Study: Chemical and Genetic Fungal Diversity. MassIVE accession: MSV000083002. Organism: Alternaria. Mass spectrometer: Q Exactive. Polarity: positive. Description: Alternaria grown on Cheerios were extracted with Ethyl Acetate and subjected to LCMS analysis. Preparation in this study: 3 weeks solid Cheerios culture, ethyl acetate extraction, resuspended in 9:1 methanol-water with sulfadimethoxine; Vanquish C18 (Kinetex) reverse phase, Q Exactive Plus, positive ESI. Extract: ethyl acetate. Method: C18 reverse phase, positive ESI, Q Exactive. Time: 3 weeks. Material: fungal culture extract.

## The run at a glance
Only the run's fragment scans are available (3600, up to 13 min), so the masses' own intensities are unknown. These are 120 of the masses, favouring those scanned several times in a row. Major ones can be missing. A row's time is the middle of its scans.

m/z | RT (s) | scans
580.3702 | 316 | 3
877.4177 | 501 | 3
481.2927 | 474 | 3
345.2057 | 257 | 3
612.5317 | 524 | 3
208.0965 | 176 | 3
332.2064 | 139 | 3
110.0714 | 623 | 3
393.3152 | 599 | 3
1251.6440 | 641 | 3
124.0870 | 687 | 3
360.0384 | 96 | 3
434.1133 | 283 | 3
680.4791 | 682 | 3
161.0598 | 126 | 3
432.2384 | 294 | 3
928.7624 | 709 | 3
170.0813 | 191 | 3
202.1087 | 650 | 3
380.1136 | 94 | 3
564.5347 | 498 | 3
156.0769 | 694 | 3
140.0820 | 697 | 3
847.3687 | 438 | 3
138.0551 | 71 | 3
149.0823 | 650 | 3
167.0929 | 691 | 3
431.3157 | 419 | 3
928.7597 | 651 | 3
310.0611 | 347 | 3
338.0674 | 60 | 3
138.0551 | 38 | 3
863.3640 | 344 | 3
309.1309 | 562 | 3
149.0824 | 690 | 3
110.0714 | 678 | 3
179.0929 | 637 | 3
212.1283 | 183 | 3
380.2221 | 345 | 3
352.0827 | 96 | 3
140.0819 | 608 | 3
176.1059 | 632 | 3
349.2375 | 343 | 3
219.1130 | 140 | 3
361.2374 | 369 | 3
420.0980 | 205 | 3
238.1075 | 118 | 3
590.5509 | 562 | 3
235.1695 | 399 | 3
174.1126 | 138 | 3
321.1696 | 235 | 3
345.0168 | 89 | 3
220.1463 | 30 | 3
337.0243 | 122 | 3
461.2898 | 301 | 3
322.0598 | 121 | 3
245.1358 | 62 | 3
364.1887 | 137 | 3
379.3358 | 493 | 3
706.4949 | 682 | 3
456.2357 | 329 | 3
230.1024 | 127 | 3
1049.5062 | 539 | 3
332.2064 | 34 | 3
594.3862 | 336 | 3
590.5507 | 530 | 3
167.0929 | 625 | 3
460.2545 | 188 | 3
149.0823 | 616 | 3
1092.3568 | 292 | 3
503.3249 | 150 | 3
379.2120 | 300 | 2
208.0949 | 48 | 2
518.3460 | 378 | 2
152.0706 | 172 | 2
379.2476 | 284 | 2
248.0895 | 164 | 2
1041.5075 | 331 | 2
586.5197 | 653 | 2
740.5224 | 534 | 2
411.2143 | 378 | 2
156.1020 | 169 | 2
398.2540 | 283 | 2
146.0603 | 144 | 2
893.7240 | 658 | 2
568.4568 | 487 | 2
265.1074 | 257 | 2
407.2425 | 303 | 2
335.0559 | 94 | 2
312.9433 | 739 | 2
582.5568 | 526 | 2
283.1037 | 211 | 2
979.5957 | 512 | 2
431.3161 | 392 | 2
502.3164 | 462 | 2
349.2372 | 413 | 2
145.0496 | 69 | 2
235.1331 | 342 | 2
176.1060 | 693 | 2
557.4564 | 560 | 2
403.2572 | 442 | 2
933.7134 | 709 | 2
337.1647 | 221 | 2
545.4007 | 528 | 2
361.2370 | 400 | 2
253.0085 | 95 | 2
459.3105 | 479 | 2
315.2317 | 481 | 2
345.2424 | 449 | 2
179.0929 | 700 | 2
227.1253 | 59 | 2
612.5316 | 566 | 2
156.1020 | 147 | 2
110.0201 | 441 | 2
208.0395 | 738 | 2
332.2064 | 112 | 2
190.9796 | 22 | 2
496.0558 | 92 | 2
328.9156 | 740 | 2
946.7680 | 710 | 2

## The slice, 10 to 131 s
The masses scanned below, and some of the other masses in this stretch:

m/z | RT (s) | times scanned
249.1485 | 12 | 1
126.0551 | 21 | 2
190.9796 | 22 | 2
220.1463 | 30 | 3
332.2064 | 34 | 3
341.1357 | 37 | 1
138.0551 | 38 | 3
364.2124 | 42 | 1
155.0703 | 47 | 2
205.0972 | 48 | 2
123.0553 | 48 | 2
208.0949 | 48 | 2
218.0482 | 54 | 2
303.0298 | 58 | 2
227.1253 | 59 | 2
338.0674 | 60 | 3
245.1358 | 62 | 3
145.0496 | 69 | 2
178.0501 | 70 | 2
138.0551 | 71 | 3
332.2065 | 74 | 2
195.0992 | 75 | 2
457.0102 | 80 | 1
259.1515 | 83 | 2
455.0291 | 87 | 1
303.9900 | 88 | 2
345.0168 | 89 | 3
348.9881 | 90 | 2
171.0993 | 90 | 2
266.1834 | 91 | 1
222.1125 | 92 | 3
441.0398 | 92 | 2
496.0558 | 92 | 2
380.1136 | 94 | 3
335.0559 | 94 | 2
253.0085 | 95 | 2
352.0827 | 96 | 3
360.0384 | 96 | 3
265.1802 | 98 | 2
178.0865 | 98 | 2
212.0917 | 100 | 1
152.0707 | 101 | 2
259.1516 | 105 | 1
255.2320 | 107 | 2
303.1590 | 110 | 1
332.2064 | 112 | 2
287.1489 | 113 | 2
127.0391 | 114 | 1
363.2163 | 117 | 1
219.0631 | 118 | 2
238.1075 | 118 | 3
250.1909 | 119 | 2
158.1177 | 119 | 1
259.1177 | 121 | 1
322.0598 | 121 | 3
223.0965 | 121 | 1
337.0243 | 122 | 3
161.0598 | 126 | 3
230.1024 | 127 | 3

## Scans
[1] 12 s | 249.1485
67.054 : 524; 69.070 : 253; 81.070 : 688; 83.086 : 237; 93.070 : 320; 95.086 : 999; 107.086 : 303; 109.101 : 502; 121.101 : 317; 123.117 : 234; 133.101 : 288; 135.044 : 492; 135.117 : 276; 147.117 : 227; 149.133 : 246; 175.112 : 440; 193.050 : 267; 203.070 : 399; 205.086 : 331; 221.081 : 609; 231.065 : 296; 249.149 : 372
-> C15H21O3+; most likely C15H20O3 as [M+H]+. No structure assigned.
Peak assignments:
- 67.054 C5H7+ (loss of C10H14O3)
- 69.070 C5H9+ (loss of C10H12O3)
- 81.070 C6H9+ (loss of C9H12O3)
- 83.086 C6H11+ (loss of C9H10O3)
- 93.070 C7H9+ (loss of C8H12O3)
- 95.086 C7H11+ (loss of C8H10O3)
- 107.086 C8H11+ (loss of C7H10O3)
- 109.101 C8H13+ (loss of C7H8O3)
- 121.101 C9H13+ (loss of C6H8O3)
- 123.117 C9H15+ (loss of C6H6O3)
- 133.101 C10H13+ (loss of C5H8O3)
- 135.044 C8H7O2+ (loss of C7H14O)
- 135.117 C10H15+ (loss of C5H6O3)
- 147.117 C11H15+ (loss of C4H6O3)
- 149.133 C11H17+ (loss of C4H4O3)
- 175.112 C12H15O+ (loss of C3H6O2)
- 205.086 C12H13O3+ (loss of C3H8)
- 249.149 C15H21O3+ precursor
Chance of each structure for C15H20O3 [M+H]+:
- Atractylenolide III, C=C1CCCC2(C)CC3(O)OC(=O)C(C)=C3CC12 (14%)
- none of these (86%)

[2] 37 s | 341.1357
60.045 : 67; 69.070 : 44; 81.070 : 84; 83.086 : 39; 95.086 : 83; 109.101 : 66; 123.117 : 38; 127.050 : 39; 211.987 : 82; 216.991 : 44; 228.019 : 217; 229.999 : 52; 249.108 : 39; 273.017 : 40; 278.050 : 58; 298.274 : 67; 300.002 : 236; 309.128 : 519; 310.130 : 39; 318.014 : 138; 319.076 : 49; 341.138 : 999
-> By mass alone: 127.050 C5H7N2O2+, 123.117 C9H15+, 109.101 C8H13+, 95.086 C7H11+, 83.086 C6H11+, 81.070 C6H9+, 69.070 C5H9+, 60.045 C2H6NO+.

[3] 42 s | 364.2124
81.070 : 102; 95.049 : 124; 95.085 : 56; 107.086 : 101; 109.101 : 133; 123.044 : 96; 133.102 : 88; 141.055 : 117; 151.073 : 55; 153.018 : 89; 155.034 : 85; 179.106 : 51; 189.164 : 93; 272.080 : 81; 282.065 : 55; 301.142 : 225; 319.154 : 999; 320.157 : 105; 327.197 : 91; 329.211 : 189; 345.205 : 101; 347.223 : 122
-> Best ion formula, uncertain: C20H30NO5+. A better scan would help confirm this.
Peak assignments:
- 81.070 C6H9+
- 95.049 C6H7O+
- 95.085 C7H11+
- 107.086 C8H11+
- 109.101 C8H13+
- 123.044 C7H7O2+
- 133.102 C10H13+
- 141.055 C7H9O3+
- 153.018 C7H5O4+
- 155.034 C7H7O4+
- 189.164 C14H21+ (loss of C6H9NO5)
- 319.154 C18H23O5+ (loss of C2H7N)

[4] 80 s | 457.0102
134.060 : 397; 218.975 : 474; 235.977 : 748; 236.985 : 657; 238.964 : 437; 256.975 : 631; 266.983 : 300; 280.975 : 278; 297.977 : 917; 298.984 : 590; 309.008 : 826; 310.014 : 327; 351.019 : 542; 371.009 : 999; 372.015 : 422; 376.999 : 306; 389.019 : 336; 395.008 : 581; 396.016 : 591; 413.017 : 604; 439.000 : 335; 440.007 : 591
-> Mass differences fit H2O to 439.000, C3H2O3 to 371.009.

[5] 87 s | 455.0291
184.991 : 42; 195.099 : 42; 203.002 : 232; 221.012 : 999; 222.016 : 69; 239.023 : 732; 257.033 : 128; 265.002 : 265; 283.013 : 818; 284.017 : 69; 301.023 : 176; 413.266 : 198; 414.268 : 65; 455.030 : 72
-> Ranked ion formulas (unconfirmed): C18H15O12S+ 0.11.

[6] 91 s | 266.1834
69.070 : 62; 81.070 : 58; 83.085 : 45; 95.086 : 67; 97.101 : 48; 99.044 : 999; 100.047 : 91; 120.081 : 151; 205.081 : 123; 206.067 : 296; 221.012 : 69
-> By mass alone: 99.044 C5H7O2+, 95.086 C7H11+, 81.070 C6H9+, 69.070 C5H9+.

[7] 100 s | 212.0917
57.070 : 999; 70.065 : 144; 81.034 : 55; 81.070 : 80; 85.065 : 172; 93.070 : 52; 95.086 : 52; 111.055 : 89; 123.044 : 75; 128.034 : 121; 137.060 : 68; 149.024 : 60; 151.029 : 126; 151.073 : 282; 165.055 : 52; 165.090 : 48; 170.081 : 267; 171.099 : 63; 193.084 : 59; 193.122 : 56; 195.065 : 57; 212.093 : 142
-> Ion formula C10H14NO4+; adduct and structure open.
Peak assignments:
- 57.070 C4H9+ (loss of C6H5NO4)
- 70.065 C4H8N+ (loss of C6H6O4)
- 81.034 C5H5O+ (loss of C5H9NO3)
- 81.070 C6H9+ (loss of C4H5NO4)
- 85.065 C5H9O+ (loss of C5H5NO3)
- 93.070 C7H9+ (loss of C3H5NO4)
- 95.086 C7H11+ (loss of C3H3NO4)
- 123.044 C7H7O2+ (loss of C3H7NO2)
- 128.034 C5H6NO3+ (loss of C5H8O)
- 137.060 C8H9O2+ (loss of C2H5NO2)
- 149.024 C8H5O3+
- 165.055 C9H9O3+ (loss of CH5NO)
- 170.081 C8H12NO3+ (loss of C2H2O)
- 195.065 C10H11O4+ (loss of NH3)
- 212.093 C10H14NO4+ precursor

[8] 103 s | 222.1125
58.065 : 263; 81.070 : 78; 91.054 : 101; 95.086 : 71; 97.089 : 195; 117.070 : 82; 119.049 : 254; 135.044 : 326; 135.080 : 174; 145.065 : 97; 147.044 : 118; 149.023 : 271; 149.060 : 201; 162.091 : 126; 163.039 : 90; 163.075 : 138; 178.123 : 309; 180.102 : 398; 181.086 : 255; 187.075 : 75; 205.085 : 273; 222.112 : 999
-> Ion formula C12H16NO3+; adduct and structure open.
Peak assignments:
- 81.070 C6H9+ (loss of C6H7NO3)
- 91.054 C7H7+ (loss of C5H9NO3)
- 95.086 C7H11+ (loss of C5H5NO3)
- 117.070 C9H9+ (loss of C3H7NO3)
- 119.049 C8H7O+ (loss of C4H9NO2)
- 135.044 C8H7O2+ (loss of C4H9NO)
- 135.080 C9H11O+ (loss of C3H5NO2)
- 145.065 C10H9O+ (loss of C2H7NO2)
- 147.044 C9H7O2+ (loss of C3H9NO)
- 149.023 C8H5O3+ (loss of C4H11N)
- 149.060 C9H9O2+ (loss of C3H7NO)
- 162.091 C10H12NO+ (loss of C2H4O2)
- 163.039 C9H7O3+ (loss of C3H9N)
- 163.075 C10H11O2+ (loss of C2H5NO)
- 178.123 C11H16NO+ (loss of CO2)
- 180.102 C10H14NO2+ (loss of C2H2O)
- 181.086 C10H13O3+ (loss of C2H3N)
- 187.075 C12H11O2+ (loss of H2O + NH3)
- 205.085 C12H13O3+ (loss of NH3)
- 222.112 C12H16NO3+ precursor

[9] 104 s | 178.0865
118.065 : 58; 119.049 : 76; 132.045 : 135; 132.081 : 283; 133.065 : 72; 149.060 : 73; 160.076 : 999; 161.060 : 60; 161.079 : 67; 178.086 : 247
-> Ion formula C10H12NO2+; adduct and structure open.
Peak assignments:
- 118.065 C8H8N+ (loss of C2H4O2)
- 119.049 C8H7O+ (loss of C2H5NO)
- 132.045 C8H6NO+ (loss of C2H6O)
- 132.081 C9H10N+ (loss of CH2O2)
- 133.065 C9H9O+ (loss of CH3NO)
- 149.060 C9H9O2+ (loss of CH3N)
- 160.076 C10H10NO+ (loss of H2O)
- 161.060 C10H9O2+ (loss of NH3)
- 178.086 C10H12NO2+ precursor
Chance of each structure for C10H11NO2 [M+H]+:
- 5-Hydroxytryptophol, OCCc1c[nH]c2ccc(O)cc12 (11%)
- 2-(1H-indol-3-yl)ethane-1,1-diol, OC(O)Cc1c[nH]c2ccccc12 (4%)
- none of these (85%)

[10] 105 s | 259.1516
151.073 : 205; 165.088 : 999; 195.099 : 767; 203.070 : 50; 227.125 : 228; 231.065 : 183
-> C9H19N6O3+; most likely C9H18N6O3 as [M+H]+. No structure assigned. Likely class: Triazines.
Peak assignments:
- 165.088 C6H9N6+
- 195.099 C7H11N6O+
- 227.125 C8H15N6O2+ (loss of CH4O)
Chance of each structure for C9H18N6O3 [M+H]+:
- COCNc1nc(NCOC)nc(NCOC)n1 (45%)
- COCNc1nc(N)nc(N(COC)COC)n1 (24%)
- none of these (31%)

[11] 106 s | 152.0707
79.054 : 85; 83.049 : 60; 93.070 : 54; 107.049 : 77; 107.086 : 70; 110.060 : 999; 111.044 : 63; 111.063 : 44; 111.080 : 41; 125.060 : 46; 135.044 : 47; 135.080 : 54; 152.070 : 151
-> Ion formula C8H10NO2+; adduct and structure open.
Peak assignments:
- 79.054 C6H7+ (loss of C2H3NO2)
- 83.049 C5H7O+ (loss of C3H3NO)
- 93.070 C7H9+ (loss of CHNO2)
- 107.049 C7H7O+ (loss of CH3NO)
- 110.060 C6H8NO+ (loss of C2H2O)
- 111.044 C6H7O2+ (loss of C2H3N)
- 125.060 C7H9O2+ (loss of HCN)
- 135.044 C8H7O2+ (loss of NH3)
- 152.070 C8H10NO2+ precursor

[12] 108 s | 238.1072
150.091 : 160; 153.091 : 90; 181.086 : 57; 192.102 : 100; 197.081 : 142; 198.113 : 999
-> C12H16NO4+; most likely C12H15NO4 as [M+H]+. No structure assigned. Likely class: Carboxylic acids and derivatives.
Peak assignments:
- 150.091 C9H12NO+ (loss of C3H4O3)
- 153.091 C9H13O2+ (loss of C3H3NO2)
- 181.086 C10H13O3+ (loss of C2H3NO)
- 192.102 C11H14NO2+ (loss of CH2O2)
- 197.081 C10H13O4+ (loss of C2H3N)

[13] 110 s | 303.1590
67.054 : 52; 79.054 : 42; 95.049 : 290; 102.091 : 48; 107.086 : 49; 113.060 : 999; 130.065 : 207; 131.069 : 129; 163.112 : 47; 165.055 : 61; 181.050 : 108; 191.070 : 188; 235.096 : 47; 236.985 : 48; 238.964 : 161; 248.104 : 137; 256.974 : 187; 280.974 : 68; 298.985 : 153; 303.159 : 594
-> Ion formula C18H23O4+; adduct and structure open.
Peak assignments:
- 67.054 C5H7+
- 79.054 C6H7+
- 95.049 C6H7O+
- 107.086 C8H11+ (loss of C10H12O4)
- 113.060 C6H9O2+ (loss of C12H14O2)
- 163.112 C11H15O+ (loss of C7H8O3)
- 165.055 C9H9O3+ (loss of C9H14O)
- 181.050 C9H9O4+ (loss of C9H14)
- 191.070 C11H11O3+ (loss of C7H12O)
- 235.096 C13H15O4+ (loss of C5H8)
- 248.104 C14H16O4+•
- 303.159 C18H23O4+ precursor
Chance of each structure for C18H22O4 [M+H]+:
- prosolanapyrone III, CC=CC=CCCCCC=Cc1cc(OC)c(C=O)c(=O)o1 (9%)
- Solanapyrone A, COc1cc(C2C(C)C=CC3CCCCC32)oc(=O)c1C=O (9%)
- C=C1CCC(=C(C)C)CC1CC1=C(O)C(=O)C(OC)=CC1=O (3%)
- none of these (79%)

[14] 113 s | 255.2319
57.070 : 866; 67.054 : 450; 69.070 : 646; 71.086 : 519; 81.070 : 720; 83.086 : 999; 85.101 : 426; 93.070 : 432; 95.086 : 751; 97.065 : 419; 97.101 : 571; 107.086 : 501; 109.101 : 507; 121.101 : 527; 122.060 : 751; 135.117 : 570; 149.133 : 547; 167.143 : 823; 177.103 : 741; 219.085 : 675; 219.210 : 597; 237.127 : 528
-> Ion formula C16H31O2+; adduct and structure open. Likely class: Fatty Acyls.
Peak assignments:
- 57.070 C4H9+ (loss of C12H22O2)
- 67.054 C5H7+ (loss of C11H24O2)
- 69.070 C5H9+ (loss of C11H22O2)
- 71.086 C5H11+ (loss of C11H20O2)
- 81.070 C6H9+ (loss of C10H22O2)
- 83.086 C6H11+ (loss of C10H20O2)
- 85.101 C6H13+ (loss of C10H18O2)
- 93.070 C7H9+
- 95.086 C7H11+ (loss of C9H20O2)
- 97.065 C6H9O+ (loss of C10H22O)
- 97.101 C7H13+ (loss of C9H18O2)
- 107.086 C8H11+
- 109.101 C8H13+ (loss of C8H18O2)
- 121.101 C9H13+
- 135.117 C10H15+
- 167.143 C11H19O+ (loss of C5H12O)
- 219.210 C16H27+ (loss of 2 H2O)

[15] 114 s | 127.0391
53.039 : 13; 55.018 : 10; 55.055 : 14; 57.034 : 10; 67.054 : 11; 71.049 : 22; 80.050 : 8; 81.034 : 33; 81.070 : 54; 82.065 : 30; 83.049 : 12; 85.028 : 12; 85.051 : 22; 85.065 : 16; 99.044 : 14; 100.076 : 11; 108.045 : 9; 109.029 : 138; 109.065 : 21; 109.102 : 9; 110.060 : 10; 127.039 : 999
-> Ion formula C6H7O3+; adduct and structure open.
Peak assignments:
- 53.039 C4H5+ (loss of C2H2O3)
- 55.018 C3H3O+ (loss of C3H4O2)
- 55.055 C4H7+ (loss of C2O3)
- 57.034 C3H5O+ (loss of C3H2O2)
- 71.049 C4H7O+ (loss of C2O2)
- 81.034 C5H5O+ (loss of CH2O2)
- 83.049 C5H7O+ (loss of CO2)
- 85.028 C4H5O2+ (loss of C2H2O)
- 99.044 C5H7O2+ (loss of CO)
- 109.029 C6H5O2+ (loss of H2O)
- 127.039 C6H7O3+ precursor

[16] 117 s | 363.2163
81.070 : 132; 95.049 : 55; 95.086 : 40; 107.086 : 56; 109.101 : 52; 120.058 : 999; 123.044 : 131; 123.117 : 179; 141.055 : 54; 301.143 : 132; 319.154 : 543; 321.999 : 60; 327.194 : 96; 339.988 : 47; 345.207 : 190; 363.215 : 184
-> Ion formula C21H31O5+; adduct and structure open.
Peak assignments:
- 81.070 C6H9+
- 95.049 C6H7O+
- 95.086 C7H11+
- 107.086 C8H11+
- 109.101 C8H13+
- 120.058 C8H8O+•
- 123.044 C7H7O2+
- 123.117 C9H15+
- 141.055 C7H9O3+
- 301.143 C18H21O4+
- 319.154 C18H23O5+ (loss of C3H8)
- 345.207 C21H29O4+ (loss of H2O)
- 363.215 C21H31O5+ precursor

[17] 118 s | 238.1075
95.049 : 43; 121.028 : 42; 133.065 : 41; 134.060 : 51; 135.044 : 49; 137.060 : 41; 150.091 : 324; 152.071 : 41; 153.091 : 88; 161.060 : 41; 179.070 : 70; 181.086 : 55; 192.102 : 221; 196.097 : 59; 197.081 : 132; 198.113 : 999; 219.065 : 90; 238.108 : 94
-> C12H16NO4+; most likely C12H15NO4 as [M+H]+. No structure assigned. Likely class: Carboxylic acids and derivatives.
Peak assignments:
- 95.049 C6H7O+ (loss of C6H9NO3)
- 121.028 C7H5O2+ (loss of C5H11NO2)
- 133.065 C9H9O+ (loss of C3H7NO3)
- 134.060 C8H8NO+ (loss of C4H8O3)
- 135.044 C8H7O2+ (loss of C4H9NO2)
- 137.060 C8H9O2+ (loss of C4H7NO2)
- 150.091 C9H12NO+ (loss of C3H4O3)
- 152.071 C8H10NO2+ (loss of C4H6O2)
- 153.091 C9H13O2+ (loss of C3H3NO2)
- 161.060 C10H9O2+ (loss of C2H7NO2)
- 179.070 C10H11O3+ (loss of C2H5NO)
- 181.086 C10H13O3+ (loss of C2H3NO)
- 192.102 C11H14NO2+ (loss of CH2O2)
- 196.097 C10H14NO3+ (loss of C2H2O)
- 197.081 C10H13O4+ (loss of C2H3N)
- 238.108 C12H16NO4+ precursor

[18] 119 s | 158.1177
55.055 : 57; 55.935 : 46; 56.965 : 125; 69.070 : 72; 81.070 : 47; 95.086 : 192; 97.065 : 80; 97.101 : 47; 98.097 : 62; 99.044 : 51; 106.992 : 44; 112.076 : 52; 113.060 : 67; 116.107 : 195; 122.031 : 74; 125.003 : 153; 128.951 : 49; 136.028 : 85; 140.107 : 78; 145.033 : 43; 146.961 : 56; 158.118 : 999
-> Ion formula C8H16NO2+; adduct and structure open.
Peak assignments:
- 55.055 C4H7+ (loss of C4H9NO2)
- 69.070 C5H9+ (loss of C3H7NO2)
- 81.070 C6H9+ (loss of C2H7NO2)
- 95.086 C7H11+ (loss of CH5NO2)
- 97.065 C6H9O+ (loss of C2H7NO)
- 97.101 C7H13+ (loss of CH3NO2)
- 98.097 C6H12N+ (loss of C2H4O2)
- 99.044 C5H7O2+ (loss of C3H9N)
- 112.076 C6H10NO+ (loss of C2H6O)
- 113.060 C6H9O2+ (loss of C2H7N)
- 116.107 C6H14NO+ (loss of C2H2O)
- 140.107 C8H14NO+ (loss of H2O)
- 158.118 C8H16NO2+ precursor

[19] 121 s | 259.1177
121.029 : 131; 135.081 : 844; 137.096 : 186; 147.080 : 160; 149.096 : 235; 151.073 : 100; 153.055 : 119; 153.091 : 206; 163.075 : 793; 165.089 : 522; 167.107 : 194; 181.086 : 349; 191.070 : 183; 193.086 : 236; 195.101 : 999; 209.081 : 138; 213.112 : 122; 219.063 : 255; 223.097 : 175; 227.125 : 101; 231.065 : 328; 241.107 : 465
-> C12H19O6+; most likely C12H18O6 as [M+H]+. No structure assigned.
Peak assignments:
- 121.029 C7H5O2+
- 135.081 C9H11O+ (loss of C3H8O5)
- 137.096 C9H13O+ (loss of C3H6O5)
- 147.080 C10H11O+
- 149.096 C10H13O+ (loss of C2H6O5)
- 153.055 C8H9O3+ (loss of C4H10O3)
- 153.091 C9H13O2+ (loss of C3H6O4)
- 163.075 C10H11O2+
- 167.107 C10H15O2+ (loss of C2H4O4)
- 181.086 C10H13O3+ (loss of C2H6O3)
- 191.070 C11H11O3+
- 193.086 C11H13O3+
- 195.101 C11H15O3+ (loss of CH2O2 + H2O)
- 209.081 C11H13O4+
- 213.112 C11H17O4+ (loss of CH2O2)
- 223.097 C12H15O4+ (loss of 2 H2O)
- 241.107 C12H17O5+ (loss of H2O)

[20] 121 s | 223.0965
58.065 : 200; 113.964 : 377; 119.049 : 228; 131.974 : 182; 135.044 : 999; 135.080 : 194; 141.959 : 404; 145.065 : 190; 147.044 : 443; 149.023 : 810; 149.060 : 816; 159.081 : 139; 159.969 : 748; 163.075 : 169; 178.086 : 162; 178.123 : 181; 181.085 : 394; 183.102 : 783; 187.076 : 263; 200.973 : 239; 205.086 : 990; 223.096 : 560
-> C12H15O4+; most likely C12H14O4 as [M+H]+. No structure assigned.
Peak assignments:
- 119.049 C8H7O+ (loss of C4H8O3)
- 135.044 C8H7O2+ (loss of C4H8O2)
- 135.080 C9H11O+ (loss of C3H4O3)
- 145.065 C10H9O+ (loss of C2H6O3)
- 147.044 C9H7O2+ (loss of C3H8O2)
- 149.023 C8H5O3+ (loss of C4H10O)
- 149.060 C9H9O2+ (loss of C3H6O2)
- 159.081 C11H11O+ (loss of CH2O2 + H2O)
- 163.075 C10H11O2+ (loss of C2H4O2)
- 187.076 C12H11O2+ (loss of 2 H2O)
- 205.086 C12H13O3+ (loss of H2O)
- 223.096 C12H15O4+ precursor

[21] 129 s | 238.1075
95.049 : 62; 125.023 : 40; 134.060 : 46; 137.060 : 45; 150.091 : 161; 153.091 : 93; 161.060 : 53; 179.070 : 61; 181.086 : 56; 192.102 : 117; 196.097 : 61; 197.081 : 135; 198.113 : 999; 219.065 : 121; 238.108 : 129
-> Ion formula C12H16NO4+; adduct and structure open.
Peak assignments:
- 95.049 C6H7O+ (loss of C6H9NO3)
- 125.023 C6H5O3+ (loss of C6H11NO)
- 134.060 C8H8NO+ (loss of C4H8O3)
- 137.060 C8H9O2+ (loss of C4H7NO2)
- 150.091 C9H12NO+ (loss of C3H4O3)
- 153.091 C9H13O2+ (loss of C3H3NO2)
- 161.060 C10H9O2+ (loss of C2H7NO2)
- 179.070 C10H11O3+ (loss of C2H5NO)
- 181.086 C10H13O3+ (loss of C2H3NO)
- 192.102 C11H14NO2+ (loss of CH2O2)
- 196.097 C10H14NO3+ (loss of C2H2O)
- 197.081 C10H13O4+ (loss of C2H3N)
- 238.108 C12H16NO4+ precursor

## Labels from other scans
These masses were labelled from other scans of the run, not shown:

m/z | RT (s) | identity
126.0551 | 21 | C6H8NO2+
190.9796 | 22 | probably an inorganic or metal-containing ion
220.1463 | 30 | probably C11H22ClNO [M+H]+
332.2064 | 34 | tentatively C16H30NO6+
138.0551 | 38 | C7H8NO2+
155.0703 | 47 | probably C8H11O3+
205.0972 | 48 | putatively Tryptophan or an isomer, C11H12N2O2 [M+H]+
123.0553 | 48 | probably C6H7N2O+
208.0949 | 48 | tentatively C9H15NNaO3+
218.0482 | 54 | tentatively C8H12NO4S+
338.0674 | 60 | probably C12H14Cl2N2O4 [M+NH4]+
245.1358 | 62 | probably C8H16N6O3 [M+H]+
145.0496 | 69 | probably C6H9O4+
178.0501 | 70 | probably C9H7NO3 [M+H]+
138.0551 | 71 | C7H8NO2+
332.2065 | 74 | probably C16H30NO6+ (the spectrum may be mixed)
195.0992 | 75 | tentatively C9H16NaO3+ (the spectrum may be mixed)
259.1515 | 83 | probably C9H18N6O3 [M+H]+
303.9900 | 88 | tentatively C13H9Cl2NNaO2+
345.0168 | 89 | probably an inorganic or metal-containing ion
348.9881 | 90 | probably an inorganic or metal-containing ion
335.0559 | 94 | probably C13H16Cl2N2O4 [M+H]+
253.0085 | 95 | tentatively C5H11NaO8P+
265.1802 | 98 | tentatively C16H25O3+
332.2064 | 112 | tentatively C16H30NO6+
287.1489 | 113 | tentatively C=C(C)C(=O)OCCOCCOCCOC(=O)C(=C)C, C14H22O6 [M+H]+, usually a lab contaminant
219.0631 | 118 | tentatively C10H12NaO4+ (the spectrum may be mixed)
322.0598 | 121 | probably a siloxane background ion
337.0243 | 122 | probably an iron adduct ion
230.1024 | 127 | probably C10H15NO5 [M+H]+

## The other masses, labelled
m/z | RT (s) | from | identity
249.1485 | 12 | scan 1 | probably C15H20O3 [M+H]+
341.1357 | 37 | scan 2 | no label
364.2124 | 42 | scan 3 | tentatively C20H30NO5+
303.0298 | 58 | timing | probably [M+H-H2O]+ of the molecule that gives 338.0674 (C12H14Cl2N2O4)
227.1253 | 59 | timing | probably [M+H-H2O]+ of the molecule that gives 245.1358 (C8H16N6O3)
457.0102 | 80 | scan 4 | no label
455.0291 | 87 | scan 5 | no label
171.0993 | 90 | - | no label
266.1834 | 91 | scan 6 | no label
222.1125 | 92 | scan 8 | C12H16NO3+
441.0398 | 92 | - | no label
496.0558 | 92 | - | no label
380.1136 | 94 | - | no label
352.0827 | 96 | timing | probably [M+NH4]+ of the molecule that gives 335.0559 (C13H16Cl2N2O4)
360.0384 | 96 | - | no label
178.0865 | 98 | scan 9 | C10H12NO2+
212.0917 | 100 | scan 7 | C10H14NO4+
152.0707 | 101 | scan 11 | C8H10NO2+
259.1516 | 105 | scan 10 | probably C9H18N6O3 [M+H]+
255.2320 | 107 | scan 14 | C16H31O2+
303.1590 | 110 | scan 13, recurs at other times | C18H23O4+ (perhaps background, or a peak's tail)
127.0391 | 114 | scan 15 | C6H7O3+
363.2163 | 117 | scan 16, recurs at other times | C21H31O5+ (perhaps background, or a peak's tail)
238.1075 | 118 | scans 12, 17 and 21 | probably C12H15NO4 [M+H]+
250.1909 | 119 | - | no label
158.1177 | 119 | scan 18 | C8H16NO2+
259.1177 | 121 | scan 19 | probably C12H18O6 [M+H]+
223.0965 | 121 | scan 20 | probably C12H14O4 [M+H]+
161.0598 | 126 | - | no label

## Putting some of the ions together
- At 60 s, 2 masses probably come from one molecule, C12H14Cl2N2O4: 338.0674 [M+NH4]+ and 303.0298 [M+H-H2O]+.
- At 62 s, 2 masses probably come from one molecule, C8H16N6O3: 245.1358 [M+H]+ and 227.1253 [M+H-H2O]+.
- At 94 s, 2 masses probably come from one molecule, C13H16Cl2N2O4: 335.0559 [M+H]+ and 352.0827 [M+NH4]+.